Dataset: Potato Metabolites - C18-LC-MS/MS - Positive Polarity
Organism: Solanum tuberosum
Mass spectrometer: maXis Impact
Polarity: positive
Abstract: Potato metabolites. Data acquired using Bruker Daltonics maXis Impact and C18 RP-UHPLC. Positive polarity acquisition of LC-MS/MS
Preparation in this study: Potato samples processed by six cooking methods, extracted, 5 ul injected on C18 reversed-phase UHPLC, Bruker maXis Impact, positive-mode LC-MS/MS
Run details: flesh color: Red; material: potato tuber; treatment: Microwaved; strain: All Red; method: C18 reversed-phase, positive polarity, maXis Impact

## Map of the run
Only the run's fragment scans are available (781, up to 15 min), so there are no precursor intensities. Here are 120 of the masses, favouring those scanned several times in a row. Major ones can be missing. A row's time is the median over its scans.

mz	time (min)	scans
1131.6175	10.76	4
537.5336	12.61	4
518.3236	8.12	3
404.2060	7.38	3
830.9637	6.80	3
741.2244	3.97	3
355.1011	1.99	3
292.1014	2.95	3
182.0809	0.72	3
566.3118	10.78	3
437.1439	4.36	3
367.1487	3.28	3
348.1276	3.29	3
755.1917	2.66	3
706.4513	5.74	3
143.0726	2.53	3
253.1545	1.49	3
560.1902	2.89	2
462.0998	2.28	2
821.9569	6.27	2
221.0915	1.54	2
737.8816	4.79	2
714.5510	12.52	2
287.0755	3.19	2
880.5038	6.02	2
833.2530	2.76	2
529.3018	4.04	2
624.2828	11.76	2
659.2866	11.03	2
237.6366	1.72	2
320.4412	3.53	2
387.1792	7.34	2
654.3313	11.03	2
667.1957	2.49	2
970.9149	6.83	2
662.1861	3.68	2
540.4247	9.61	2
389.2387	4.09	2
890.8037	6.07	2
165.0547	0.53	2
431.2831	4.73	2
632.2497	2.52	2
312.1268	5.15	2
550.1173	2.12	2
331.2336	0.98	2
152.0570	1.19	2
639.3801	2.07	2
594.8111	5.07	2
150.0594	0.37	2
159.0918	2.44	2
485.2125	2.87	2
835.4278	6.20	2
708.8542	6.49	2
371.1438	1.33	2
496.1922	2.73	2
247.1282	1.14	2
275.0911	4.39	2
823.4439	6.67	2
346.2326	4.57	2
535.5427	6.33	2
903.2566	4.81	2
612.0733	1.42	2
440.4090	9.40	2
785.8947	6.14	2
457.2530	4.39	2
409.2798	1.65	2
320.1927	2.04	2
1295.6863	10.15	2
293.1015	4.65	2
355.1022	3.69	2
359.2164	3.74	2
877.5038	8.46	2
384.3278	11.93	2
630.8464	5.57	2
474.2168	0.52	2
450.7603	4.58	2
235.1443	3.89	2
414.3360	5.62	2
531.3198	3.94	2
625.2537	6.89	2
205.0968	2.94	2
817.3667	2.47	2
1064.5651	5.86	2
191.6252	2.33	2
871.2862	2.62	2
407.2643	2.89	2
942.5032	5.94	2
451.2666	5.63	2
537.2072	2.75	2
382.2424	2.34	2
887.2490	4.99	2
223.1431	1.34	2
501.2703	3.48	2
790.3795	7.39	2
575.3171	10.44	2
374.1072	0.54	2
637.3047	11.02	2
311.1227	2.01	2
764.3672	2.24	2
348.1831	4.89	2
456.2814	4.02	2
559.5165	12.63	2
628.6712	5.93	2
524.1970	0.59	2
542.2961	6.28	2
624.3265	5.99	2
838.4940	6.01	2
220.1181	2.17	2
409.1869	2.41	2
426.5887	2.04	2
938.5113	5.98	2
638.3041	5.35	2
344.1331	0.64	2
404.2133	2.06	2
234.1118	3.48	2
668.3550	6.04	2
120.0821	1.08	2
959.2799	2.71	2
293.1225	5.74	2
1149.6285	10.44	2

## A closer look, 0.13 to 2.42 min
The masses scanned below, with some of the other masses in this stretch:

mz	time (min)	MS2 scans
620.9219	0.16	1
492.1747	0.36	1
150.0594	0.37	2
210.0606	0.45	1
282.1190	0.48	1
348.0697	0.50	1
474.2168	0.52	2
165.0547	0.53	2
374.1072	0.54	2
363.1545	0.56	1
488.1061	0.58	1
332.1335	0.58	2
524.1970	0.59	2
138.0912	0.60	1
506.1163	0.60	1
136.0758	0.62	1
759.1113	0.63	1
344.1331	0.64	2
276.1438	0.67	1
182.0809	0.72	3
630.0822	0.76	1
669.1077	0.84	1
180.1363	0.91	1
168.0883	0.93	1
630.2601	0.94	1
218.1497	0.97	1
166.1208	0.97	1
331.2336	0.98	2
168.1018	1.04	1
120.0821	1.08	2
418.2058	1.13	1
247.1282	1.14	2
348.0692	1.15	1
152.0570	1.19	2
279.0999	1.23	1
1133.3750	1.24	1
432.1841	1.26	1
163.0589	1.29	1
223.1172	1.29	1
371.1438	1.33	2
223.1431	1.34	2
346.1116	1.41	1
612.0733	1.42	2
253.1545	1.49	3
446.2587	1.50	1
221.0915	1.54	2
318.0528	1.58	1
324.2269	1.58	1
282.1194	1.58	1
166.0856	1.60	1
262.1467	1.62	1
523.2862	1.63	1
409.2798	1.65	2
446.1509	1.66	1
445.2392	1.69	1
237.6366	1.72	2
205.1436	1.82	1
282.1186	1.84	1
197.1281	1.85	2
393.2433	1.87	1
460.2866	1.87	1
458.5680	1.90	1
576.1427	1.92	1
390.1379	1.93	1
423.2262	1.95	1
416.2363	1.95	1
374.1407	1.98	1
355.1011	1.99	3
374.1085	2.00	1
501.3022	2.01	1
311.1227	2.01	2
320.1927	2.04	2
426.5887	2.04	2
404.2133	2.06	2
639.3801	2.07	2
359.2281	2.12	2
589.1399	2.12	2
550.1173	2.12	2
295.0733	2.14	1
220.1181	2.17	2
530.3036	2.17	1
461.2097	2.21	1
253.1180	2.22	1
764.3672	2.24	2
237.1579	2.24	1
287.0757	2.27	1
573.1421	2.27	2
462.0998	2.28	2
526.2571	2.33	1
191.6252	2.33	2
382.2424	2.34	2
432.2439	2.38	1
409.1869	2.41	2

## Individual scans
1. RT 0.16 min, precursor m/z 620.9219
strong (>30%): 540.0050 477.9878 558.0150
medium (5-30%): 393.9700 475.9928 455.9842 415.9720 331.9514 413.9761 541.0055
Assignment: Reads as inorganic or metal-containing ion.

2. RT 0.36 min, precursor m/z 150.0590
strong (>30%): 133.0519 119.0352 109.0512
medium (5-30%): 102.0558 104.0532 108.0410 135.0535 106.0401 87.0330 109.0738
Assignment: Ion formula probably C5H12NO2S+. This scan alone may not settle the call. Much of the strong signal is not assigned to this ion.

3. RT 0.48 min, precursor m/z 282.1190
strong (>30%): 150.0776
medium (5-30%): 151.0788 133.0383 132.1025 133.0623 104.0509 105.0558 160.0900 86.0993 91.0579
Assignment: Ion formula C11H16N5O4+; adduct and structure open. Class: Purine nucleosides.
Fragment ions:
  150.0776: C6H8N5+
  133.0383: C5H3N5+•

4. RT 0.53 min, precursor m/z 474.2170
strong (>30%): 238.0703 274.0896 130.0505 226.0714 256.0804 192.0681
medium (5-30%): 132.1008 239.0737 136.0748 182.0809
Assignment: By mass alone: 130.0505 C5H8NO3+.

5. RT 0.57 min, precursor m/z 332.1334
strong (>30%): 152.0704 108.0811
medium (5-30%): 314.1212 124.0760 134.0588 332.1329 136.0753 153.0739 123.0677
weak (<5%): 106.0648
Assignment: Ion formula C14H22NO8+; adduct and structure open. Class: Pyridines and derivatives.
Fragment ions:
  332.1329: C14H22NO8+ precursor
  314.1212: C14H20NO7+
  152.0704: C8H10NO2+
  136.0753: C8H10NO+
  124.0760: C7H10NO+
  108.0811: C7H10N+
  106.0648: C7H8N+

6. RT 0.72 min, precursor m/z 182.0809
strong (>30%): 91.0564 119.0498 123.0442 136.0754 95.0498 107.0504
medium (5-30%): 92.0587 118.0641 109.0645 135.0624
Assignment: [M+H]+ of C9H11NO3, probably Tyrosine, NC(Cc1ccc(O)cc1)C(=O)O. Class: Carboxylic acids and derivatives.
Fragment ions:
  136.0754: C8H10NO+ tyrosine immonium
  123.0442: C7H7O2+
  119.0498: C8H7O+
  118.0641: C8H8N+
  109.0645: C7H9O+ (*Cc1ccc(O)cc1)
  95.0498: C6H7O+ (*c1ccc(O)cc1)
Ranked candidates for C9H11NO3 [M+H]+:
  Tyrosine, NC(Cc1ccc(O)cc1)C(=O)O: 0.86
  other: 0.14

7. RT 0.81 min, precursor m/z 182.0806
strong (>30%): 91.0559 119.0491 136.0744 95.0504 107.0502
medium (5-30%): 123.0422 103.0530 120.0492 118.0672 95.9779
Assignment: Ion formula C9H12NO3+; adduct and structure open. This scan alone may not settle the call. Much of the strong signal is not assigned to this ion.

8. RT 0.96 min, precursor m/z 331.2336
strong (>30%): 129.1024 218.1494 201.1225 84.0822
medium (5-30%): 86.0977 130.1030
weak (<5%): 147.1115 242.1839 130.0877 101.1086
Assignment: [M+H]+ of C15H30N4O4; a weak lead is Lys-Leu-Ala, CC(C)CC(NC(=O)C(N)CCCCN)C(=O)NC(C)C(=O)O or something close to it.
Fragment ions:
  218.1494: C9H20N3O3+
  201.1225: C9H17N2O3+

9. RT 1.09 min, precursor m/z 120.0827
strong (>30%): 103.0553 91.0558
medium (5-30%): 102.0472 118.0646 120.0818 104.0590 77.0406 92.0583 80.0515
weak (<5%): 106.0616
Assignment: Precursor loses NH3 to 103.0553. By mass alone: 103.0553 C8H7+.

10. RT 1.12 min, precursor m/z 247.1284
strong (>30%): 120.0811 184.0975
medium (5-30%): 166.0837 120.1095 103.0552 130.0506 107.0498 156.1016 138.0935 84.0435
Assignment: Ion formula probably C10H19N2O5+. Class: Carboxylic acids and derivatives.
Fragment ions:
  184.0975: C9H14NO3+
  156.1016: C8H14NO2+
  130.0506: C5H8NO3+
  107.0498: C7H7O+
  103.0552: C8H7+
  84.0435: C4H6NO+
Ranked candidates for C10H18N2O5 [M+H]+:
  gamma-glutamylvaline, CC(C)C(NC(=O)CCC(N)C(=O)O)C(=O)O: 0.14
  2-amino-5-[[(1S)-1-carboxybutyl]amino]-5-oxopentanoic acid, CCCC(NC(=O)CCC(N)C(=O)O)C(=O)O: 0.10
  other: 0.76

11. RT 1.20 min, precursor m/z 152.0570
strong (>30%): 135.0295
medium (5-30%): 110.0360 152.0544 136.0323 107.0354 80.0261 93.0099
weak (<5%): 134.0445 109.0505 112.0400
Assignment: Ion formula C5H6N5O+; adduct and structure open. Class: Imidazopyrimidines.
Fragment ions:
  135.0295: C5H3N4O+
  110.0360: C4H4N3O+
  107.0354: C4H3N4+

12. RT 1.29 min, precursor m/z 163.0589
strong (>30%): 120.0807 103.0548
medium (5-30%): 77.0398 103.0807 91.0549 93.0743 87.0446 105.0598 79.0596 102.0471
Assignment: By mass alone: 103.0548 C8H7+, 91.0549 C7H7+, 87.0446 C4H7O2+.

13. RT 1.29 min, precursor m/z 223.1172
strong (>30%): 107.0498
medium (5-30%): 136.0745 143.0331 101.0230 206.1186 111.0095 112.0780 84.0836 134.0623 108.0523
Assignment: By mass alone: 107.0498 C7H7O+.

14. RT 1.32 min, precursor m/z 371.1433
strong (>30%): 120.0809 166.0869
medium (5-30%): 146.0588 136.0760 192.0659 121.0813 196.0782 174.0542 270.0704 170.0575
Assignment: Unknown.

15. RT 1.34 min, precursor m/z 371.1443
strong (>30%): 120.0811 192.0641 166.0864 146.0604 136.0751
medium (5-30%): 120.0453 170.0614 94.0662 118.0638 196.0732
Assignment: By mass alone: 94.0662 C6H8N+.

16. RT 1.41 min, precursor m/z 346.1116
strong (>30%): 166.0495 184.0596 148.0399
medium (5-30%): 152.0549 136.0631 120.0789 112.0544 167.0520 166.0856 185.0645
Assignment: Precursor loses C6H10O5 to 184.0596, C6H12O6 to 166.0495.

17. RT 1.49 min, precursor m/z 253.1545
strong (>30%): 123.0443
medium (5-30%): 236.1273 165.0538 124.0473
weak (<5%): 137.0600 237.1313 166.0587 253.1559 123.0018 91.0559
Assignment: [M+H]+ of C13H20N2O3, probably N-(4-aminobutyl)-3-(3,4-dihydroxyphenyl)propanimidic acid, NCCCCNC(=O)CCc1ccc(O)c(O)c1. Class: Phenols.
Fragment ions:
  253.1559: C13H21N2O3+ precursor
  236.1273: C13H18NO3+
  165.0538: C9H9O3+ (*C(=O)CCc1ccc(O)c(O)c1)
  137.0600: C8H9O2+ (*CCc1ccc(O)c(O)c1)
  123.0443: C7H7O2+ (*Cc1ccc(O)c(O)c1)
Ranked candidates for C13H20N2O3 [M+H]+:
  N-(4-aminobutyl)-3-(3,4-dihydroxyphenyl)propanimidic acid, NCCCCNC(=O)CCc1ccc(O)c(O)c1: 0.73
  other: 0.27

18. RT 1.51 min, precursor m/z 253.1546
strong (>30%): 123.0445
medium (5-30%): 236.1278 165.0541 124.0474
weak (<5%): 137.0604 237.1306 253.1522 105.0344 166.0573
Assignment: [M+H]+ of C13H20N2O3, probably N-(4-aminobutyl)-3-(3,4-dihydroxyphenyl)propanimidic acid, NCCCCNC(=O)CCc1ccc(O)c(O)c1. Class: Phenols.
Fragment ions:
  253.1522: C13H21N2O3+ precursor
  236.1278: C13H18NO3+
  165.0541: C9H9O3+ (*C(=O)CCc1ccc(O)c(O)c1)
  137.0604: C8H9O2+ (*CCc1ccc(O)c(O)c1)
  123.0445: C7H7O2+ (*Cc1ccc(O)c(O)c1)
Ranked candidates for C13H20N2O3 [M+H]+:
  N-(4-aminobutyl)-3-(3,4-dihydroxyphenyl)propanimidic acid, NCCCCNC(=O)CCc1ccc(O)c(O)c1: 0.73
  other: 0.27

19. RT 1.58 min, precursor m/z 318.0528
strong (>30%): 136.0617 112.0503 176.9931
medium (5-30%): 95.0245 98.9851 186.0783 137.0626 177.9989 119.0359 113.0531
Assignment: [M+Na]+ of C12H13N3O4S; best candidate, uncertain: Acetyl-sulfamethoxazole, CC(=O)Nc1ccc(S(=O)(=O)Nc2cc(C)on2)cc1.
Fragment ions:
  186.0783: C11H10N2O+•
  176.9931: C2H6N2NaO4S+
  119.0359: C7H5NO+•
  112.0503: C4H6N3O+
  95.0245: C4H3N2O+
Ranked candidates for C12H13N3O4S [M+Na]+:
  Acetyl-sulfamethoxazole, CC(=O)Nc1ccc(S(=O)(=O)Nc2cc(C)on2)cc1: 0.56
  other: 0.44

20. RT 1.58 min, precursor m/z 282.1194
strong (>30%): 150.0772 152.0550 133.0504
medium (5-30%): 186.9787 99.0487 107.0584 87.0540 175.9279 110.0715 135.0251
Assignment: Ion formula probably C11H16N5O4+.
Fragment ions:
  150.0772: C6H8N5+
  110.0715: C5H8N3+

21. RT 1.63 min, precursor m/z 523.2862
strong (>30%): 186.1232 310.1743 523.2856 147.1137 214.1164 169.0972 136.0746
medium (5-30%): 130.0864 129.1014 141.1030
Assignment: C24H39N6O7+; most likely C24H38N6O7 as [M+H]+. No structure assigned. Class: Polypeptides.
Fragment ions:
  523.2856: C24H39N6O7+ precursor
  214.1164: C7H14N6O2+•
  186.1232: C8H16N3O2+
  169.0972: C8H13N2O2+
  147.1137: C6H15N2O2+
  141.1030: C7H13N2O+
  130.0864: C6H12NO2+
Ranked candidates for C24H38N6O7 [M+H]+:
  CC(C)C(NC(=O)C(N)CC(N)=O)C(=O)NC(Cc1ccc(O)cc1)C(=O)NC(CCCCN)C(=O)O (in silico): 0.19
  other: 0.81

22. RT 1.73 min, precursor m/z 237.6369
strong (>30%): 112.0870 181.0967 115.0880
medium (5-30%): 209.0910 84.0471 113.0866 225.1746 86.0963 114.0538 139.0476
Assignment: Unassigned.

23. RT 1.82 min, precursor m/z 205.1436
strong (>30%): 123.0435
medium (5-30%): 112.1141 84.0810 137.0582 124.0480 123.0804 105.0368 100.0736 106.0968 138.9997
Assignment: By mass alone: 84.0810 C5H10N+.

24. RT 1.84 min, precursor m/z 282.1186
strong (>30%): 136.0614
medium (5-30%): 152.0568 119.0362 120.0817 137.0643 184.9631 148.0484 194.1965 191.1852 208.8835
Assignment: Ion formula C11H16N5O4+; adduct and structure open.
Fragment ions:
  152.0568: C5H6N5O+
  136.0614: C5H6N5+
  119.0362: C5H3N4+

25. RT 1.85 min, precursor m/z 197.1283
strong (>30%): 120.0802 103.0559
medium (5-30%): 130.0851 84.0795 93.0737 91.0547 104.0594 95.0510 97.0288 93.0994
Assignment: Ion formula probably C10H17N2O2+. This scan alone may not settle the call.
Fragment ions:
  97.0288: C5H5O2+
  91.0547: C7H7+

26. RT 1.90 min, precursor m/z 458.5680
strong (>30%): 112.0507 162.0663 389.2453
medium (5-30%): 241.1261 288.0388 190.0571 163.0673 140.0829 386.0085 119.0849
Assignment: By mass alone: 119.0849 C9H11+.

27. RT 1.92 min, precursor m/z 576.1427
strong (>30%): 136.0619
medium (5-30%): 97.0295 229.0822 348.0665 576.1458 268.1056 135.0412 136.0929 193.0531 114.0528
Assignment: By mass alone: 97.0295 C5H5O2+.

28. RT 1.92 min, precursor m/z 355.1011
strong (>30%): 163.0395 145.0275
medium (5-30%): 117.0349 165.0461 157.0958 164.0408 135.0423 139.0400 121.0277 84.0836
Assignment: C16H19O9+; most likely C16H18O9 as [M+H]+. No structure assigned.
Fragment ions:
  163.0395: C9H7O3+
  145.0275: C9H5O2+
  139.0400: C7H7O3+
  121.0277: C7H5O2+

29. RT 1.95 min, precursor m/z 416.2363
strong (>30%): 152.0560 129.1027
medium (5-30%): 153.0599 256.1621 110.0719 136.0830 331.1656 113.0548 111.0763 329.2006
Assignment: Unknown.

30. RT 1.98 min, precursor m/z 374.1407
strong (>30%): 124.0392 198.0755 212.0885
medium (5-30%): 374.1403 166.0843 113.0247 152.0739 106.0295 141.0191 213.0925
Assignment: Precursor loses C6H10O5 to 212.0885. By mass alone: 141.0191 C6H5O4+.

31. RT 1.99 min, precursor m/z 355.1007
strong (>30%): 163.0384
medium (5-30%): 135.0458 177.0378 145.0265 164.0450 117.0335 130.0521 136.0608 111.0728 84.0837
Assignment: Ion formula C16H19O9+; adduct and structure open. Class: Cinnamic acids and derivatives.
Fragment ions:
  163.0384: C9H7O3+
  117.0335: C8H5O+
Ranked candidates for C16H18O9 [M+H]+:
  Chlorogenic Acid, O=C(C=Cc1ccc(O)c(O)c1)OC1CC(O)(C(=O)O)CC(O)C1O: 0.11
  O=COC1(O)CC(O)C(O)C(OC(=O)C=Cc2ccc(O)c(O)c2)C1: 0.04
  other: 0.85

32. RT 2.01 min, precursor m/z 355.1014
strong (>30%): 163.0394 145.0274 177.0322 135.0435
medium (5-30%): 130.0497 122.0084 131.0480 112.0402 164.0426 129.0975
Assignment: By mass alone: 130.0497 C5H8NO3+, 112.0402 C5H6NO2+. Ranked ion formulas (unconfirmed): C10H20N4O8P+ 0.09.

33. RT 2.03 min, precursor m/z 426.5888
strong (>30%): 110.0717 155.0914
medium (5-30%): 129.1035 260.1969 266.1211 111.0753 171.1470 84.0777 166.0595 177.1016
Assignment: No annotation.

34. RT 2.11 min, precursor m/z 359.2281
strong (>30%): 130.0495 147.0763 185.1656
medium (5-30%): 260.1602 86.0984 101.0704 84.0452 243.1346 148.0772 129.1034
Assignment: [M+H]+ of C16H30N4O5; a weak lead is Val-Ile-Gln, CCC(C)C(NC(=O)C(N)C(C)C)C(=O)NC(CCC(N)=O)C(=O)O or something close to it. Class: Polypeptides.
Fragment ions:
  260.1602: C11H22N3O4+
  243.1346: C11H19N2O4+
  185.1656: C10H21N2O+
  147.0763: C5H11N2O3+
  130.0495: C5H8NO3+
  101.0704: C4H9N2O+
  84.0452: C4H6NO+

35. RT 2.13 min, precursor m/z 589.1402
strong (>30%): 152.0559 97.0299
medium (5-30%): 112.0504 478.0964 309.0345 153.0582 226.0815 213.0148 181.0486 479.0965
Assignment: [M+H]+ of C19H25N8O12P; a weak lead is Nc1ccn(C2OC(COP(=O)(O)OC3C(CO)OC(n4cnc5c(=O)[nH]c(N)nc54)C3O)C(O)C2O)c(=O)n1 or something close to it.
Fragment ions:
  112.0504: C4H6N3O+
Ranked candidates for C19H25N8O12P [M+H]+:
  Nc1ccn(C2OC(COP(=O)(O)OC3C(CO)OC(n4cnc5c(=O)[nH]c(N)nc54)C3O)C(O)C2O)c(=O)n1: 0.14
  N=c1ccn(C2OC(CO)C(O)C2OP(=O)(O)OCC2OC(n3cnc4c(O)nc(=N)[nH]c43)C(O)C2O)c(O)n1: 0.12
  Nc1ccn(C2OC(CO)C(OP(=O)(O)OCC3OC(n4cnc5c(=O)[nH]c(N)nc54)C(O)C3O)C2O)c(=O)n1: 0.06
  other: 0.68

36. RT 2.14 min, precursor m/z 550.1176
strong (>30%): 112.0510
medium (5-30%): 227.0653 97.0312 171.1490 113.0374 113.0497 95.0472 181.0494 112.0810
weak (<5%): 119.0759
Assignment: Ion formula probably C18H25N5O13P+.
Fragment ions:
  227.0653: C9H11N2O5+
  171.1490: C9H19N2O+
  112.0510: C4H6N3O+
Ranked candidates for C18H24N5O13P [M+H]+:
  Nc1ccn(C2OC(CO)C(OP(=O)(O)OCC3OC(n4ccc(=O)[nH]c4=O)C(O)C3O)C2O)c(=O)n1: 0.32
  Nc1ccn(C2OC(COP(=O)(O)OC3C(CO)OC(n4ccc(=O)[nH]c4=O)C3O)C(O)C2O)c(=O)n1: 0.07
  Nc1ccn(C2OC(COP(=O)(O)OC3C(O)C(CO)OC3n3ccc(=O)[nH]c3=O)C(O)C2O)c(=O)n1: 0.06
  Nc1ccn(C2OC(CO)C(C(OP(=O)(O)O)C3OC(n4ccc(=O)[nH]c4=O)C(O)C3O)C2O)c(=O)n1: 0.04
  Nc1ccn(C2OC(CC3(CO)OC(n4ccc(=O)[nH]c4=O)C(O)C3OP(=O)(O)O)C(O)C2O)c(=O)n1: 0.03
  other: 0.48

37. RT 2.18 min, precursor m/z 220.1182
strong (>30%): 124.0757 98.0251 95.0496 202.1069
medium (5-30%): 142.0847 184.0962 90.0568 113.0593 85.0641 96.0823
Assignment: [M+H]+ of C9H17NO5; best candidate, uncertain: pantothenic acid, CC(C)(CO)C(O)C(=O)NCCC(=O)O. This scan alone may not settle the call.
Fragment ions:
  202.1069: C9H16NO4+
  184.0962: C9H14NO3+
  124.0757: C7H10NO+
  113.0593: C6H9O2+
  95.0496: C6H7O+
  85.0641: C5H9O+
Ranked candidates for C9H17NO5 [M+H]+:
  pantothenic acid, CC(C)(CO)C(O)C(=O)NCCC(=O)O: 0.54
  3-[(2,4-dihydroxy-4-methylpentanoyl)amino]propanoic acid, CC(C)(O)CC(O)C(=O)NCCC(=O)O: 0.03
  other: 0.43

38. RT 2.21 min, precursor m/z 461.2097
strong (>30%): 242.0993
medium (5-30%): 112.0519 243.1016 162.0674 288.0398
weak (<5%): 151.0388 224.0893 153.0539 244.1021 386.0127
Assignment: Appears at about the same time as scan 37, and the two masses fit one molecule, C9H17NO5, as [M+H]+ there and [2M+Na]+ here. So this ion is probably C18H34N2NaO10+.
Fragment ions:
  242.0993: C9H17NNaO5+
  151.0388: C8H7O3+

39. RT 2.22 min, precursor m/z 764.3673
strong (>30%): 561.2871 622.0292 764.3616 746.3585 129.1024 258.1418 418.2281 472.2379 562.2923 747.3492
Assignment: [M+H]+ of C31H53N7O15; a weak lead is CC(=O)NC1C(O)OC(CO)C(O)C1OC(C)C(=O)NC(C)C(=O)NC(CCC(=O)NC(CCCCN)C(=O)NC(C)C(=O)NC(C)C(=O)O)C(=O)O or something close to it. Class: Polypeptides.
Fragment ions:
  764.3616: C31H54N7O15+ precursor
  746.3585: C31H52N7O14+
  561.2871: C23H41N6O10+
  258.1418: C6H20N5O6+

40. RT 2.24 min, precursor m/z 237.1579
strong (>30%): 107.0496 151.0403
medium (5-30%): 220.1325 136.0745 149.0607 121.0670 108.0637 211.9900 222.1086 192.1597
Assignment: Ion formula probably C13H21N2O2+. The call may need more than this one scan.
Fragment ions:
  220.1325: C13H18NO2+
  149.0607: C9H9O2+
  136.0745: C8H10NO+
  107.0496: C7H7O+
Ranked candidates for C13H20N2O2 [M+H]+:
  N-(4-aminobutyl)-3-(4-hydroxyphenyl)propanimidic acid, NCCCCNC(=O)CCc1ccc(O)cc1: 0.52
  other: 0.48

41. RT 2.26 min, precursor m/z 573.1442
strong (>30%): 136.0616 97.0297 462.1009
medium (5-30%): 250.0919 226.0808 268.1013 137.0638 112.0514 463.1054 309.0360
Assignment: C19H26N8O11P+; most likely C19H25N8O11P as [M+H]+. No structure assigned. Class: Pyrimidine nucleotides.
Fragment ions:
  136.0616: C5H6N5+
Ranked candidates for C19H25N8O11P [M+H]+:
  Nc1ccn(C2OC(COP(=O)(O)OC3C(CO)OC(n4cnc5c(N)ncnc54)C3O)C(O)C2O)c(=O)n1: 0.17
  Nc1ccn(C2OC(COP(=O)(O)OC3C(O)C(CO)OC3n3cnc4c(N)ncnc43)C(O)C2O)c(=O)n1: 0.15
  Nc1ccn(C2OC(CO)C(O)C2OP(=O)(O)OCC2OC(n3cnc4c(N)ncnc43)C(O)C2O)c(=O)n1: 0.13
  CpA, Nc1ccn(C2OC(CO)C(OP(=O)(O)OCC3OC(n4cnc5c(N)ncnc54)C(O)C3O)C2O)c(=O)n1: 0.05
  other: 0.50

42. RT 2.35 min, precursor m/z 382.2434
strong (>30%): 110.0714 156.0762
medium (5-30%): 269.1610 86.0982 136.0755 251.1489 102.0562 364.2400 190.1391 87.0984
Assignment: [M+H]+ of C18H31N5O4; a weak lead is CCC(C)C(NC(=O)C(N)CC(C)C)C(=O)NC(Cc1cnc[nH]1)C(=O)O or something close to it. Class: Polypeptides. This scan alone may not settle the call.
Fragment ions:
  269.1610: C12H21N4O3+
  251.1489: C12H19N4O2+
  156.0762: C6H10N3O2+
  136.0755: C8H10NO+
  110.0714: C5H8N3+

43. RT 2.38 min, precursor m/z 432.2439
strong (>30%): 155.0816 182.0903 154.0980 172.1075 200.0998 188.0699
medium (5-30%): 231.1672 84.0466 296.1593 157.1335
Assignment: C18H34N5O7+; most likely C18H33N5O7 as [M+H]+. No structure assigned.
Fragment ions:
  296.1593: C14H22N3O4+
  188.0699: C11H10NO2+
  172.1075: C7H14N3O2+
  157.1335: C8H17N2O+
  155.0816: C7H11N2O2+
  154.0980: C7H12N3O+
Ranked candidates for C18H33N5O7 [M+H]+:
  CC(C)CC(NC(=O)C(C)NC(=O)C(N)CCC(N)=O)C(=O)NC(C(=O)O)C(C)O (in silico): 0.12
  CCC(C)C(NC(=O)C(C)NC(=O)C(N)CCC(N)=O)C(=O)NC(C(=O)O)C(C)O (in silico): 0.04
  other: 0.84

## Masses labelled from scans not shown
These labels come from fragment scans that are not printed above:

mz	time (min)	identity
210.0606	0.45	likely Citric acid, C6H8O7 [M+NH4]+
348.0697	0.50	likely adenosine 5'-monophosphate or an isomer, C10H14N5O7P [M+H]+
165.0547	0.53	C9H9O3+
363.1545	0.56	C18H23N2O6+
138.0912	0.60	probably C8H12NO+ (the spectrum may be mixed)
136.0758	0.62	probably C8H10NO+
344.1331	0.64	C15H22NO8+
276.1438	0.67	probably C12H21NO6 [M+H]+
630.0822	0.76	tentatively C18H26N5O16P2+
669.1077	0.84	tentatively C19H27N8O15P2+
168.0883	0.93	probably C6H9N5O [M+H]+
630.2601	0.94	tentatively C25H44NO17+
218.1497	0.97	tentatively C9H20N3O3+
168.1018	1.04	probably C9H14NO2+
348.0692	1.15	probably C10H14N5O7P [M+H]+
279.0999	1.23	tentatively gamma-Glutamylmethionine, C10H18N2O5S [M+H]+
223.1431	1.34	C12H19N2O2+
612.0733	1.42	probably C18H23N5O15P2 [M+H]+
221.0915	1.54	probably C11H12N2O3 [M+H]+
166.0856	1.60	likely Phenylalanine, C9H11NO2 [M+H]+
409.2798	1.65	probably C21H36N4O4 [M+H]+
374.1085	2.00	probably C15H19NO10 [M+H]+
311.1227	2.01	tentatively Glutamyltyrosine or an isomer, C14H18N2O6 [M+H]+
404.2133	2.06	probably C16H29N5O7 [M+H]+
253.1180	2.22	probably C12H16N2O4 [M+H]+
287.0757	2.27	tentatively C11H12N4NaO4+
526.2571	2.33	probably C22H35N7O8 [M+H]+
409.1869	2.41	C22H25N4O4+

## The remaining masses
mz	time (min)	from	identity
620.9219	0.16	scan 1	probably an inorganic or metal-containing ion
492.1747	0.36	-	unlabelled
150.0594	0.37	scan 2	tentatively C5H12NO2S+ (the spectrum may be mixed)
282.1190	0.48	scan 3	C11H16N5O4+
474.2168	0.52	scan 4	unlabelled
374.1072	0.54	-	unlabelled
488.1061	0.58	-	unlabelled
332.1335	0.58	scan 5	C14H22NO8+
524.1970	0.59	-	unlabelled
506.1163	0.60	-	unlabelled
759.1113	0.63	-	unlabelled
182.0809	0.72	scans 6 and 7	likely Tyrosine, C9H11NO3 [M+H]+
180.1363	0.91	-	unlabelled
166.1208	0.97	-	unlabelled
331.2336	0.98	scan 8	tentatively Lys-Leu-Ala or an isomer, C15H30N4O4 [M+H]+
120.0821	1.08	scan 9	unlabelled
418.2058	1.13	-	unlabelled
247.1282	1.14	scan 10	tentatively C10H19N2O5+
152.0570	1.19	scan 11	C5H6N5O+
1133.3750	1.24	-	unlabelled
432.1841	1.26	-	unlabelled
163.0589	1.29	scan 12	unlabelled
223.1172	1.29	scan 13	unlabelled
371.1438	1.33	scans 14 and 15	unlabelled
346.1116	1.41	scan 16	unlabelled
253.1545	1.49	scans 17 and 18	likely N-(4-aminobutyl)-3-(3,4-dihydroxyphenyl)propanimidic acid, C13H20N2O3 [M+H]+
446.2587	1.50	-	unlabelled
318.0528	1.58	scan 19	tentatively Acetyl-sulfamethoxazole, C12H13N3O4S [M+Na]+
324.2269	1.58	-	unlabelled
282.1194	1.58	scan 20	tentatively C11H16N5O4+
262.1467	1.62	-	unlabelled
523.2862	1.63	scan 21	probably C24H38N6O7 [M+H]+
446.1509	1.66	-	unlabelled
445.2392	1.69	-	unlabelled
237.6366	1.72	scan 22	unlabelled
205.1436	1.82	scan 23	unlabelled
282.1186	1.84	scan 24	C11H16N5O4+
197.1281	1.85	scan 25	tentatively C10H17N2O2+
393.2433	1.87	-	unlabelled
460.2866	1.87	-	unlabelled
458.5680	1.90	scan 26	unlabelled
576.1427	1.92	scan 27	unlabelled
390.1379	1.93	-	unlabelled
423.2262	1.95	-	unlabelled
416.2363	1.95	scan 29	unlabelled
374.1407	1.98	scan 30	unlabelled
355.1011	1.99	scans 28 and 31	probably C16H18O9 [M+H]+
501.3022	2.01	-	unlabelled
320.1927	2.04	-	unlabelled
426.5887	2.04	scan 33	unlabelled
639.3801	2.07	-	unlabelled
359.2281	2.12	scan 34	tentatively Val-Ile-Gln or an isomer, C16H30N4O5 [M+H]+
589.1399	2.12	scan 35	tentatively Nc1ccn(C2OC(COP(=O)(O)OC3C(CO)OC(n4cnc5c(=O)[nH]c(N)nc54)C3O)C(O)C2O)c(=O)n1 or an isomer, C19H25N8O12P [M+H]+
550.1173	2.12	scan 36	tentatively C18H25N5O13P+
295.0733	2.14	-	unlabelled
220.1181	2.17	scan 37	tentatively pantothenic acid, C9H17NO5 [M+H]+
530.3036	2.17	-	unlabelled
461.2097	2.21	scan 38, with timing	probably [2M+Na]+ of the molecule that gives 220.1181 (tentatively pantothenic acid)
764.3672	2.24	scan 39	tentatively CC(=O)NC1C(O)OC(CO)C(O)C1OC(C)C(=O)NC(C)C(=O)NC(CCC(=O)NC(CCCCN)C(=O)NC(C)C(=O)NC(C)C(=O)O)C(=O)O or an isomer, C31H53N7O15 [M+H]+
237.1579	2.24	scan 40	tentatively C13H21N2O2+
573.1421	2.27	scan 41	probably C19H25N8O11P [M+H]+
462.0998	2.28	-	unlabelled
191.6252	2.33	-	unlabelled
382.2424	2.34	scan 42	tentatively CCC(C)C(NC(=O)C(N)CC(C)C)C(=O)NC(Cc1cnc[nH]1)C(=O)O or an isomer, C18H31N5O4 [M+H]+
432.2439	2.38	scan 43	probably C18H33N5O7 [M+H]+

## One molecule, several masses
- At 2.17 min, 2 masses probably come from one molecule, tentatively pantothenic acid (C9H17NO5): 220.1181 [M+H]+ and 461.2097 [2M+Na]+.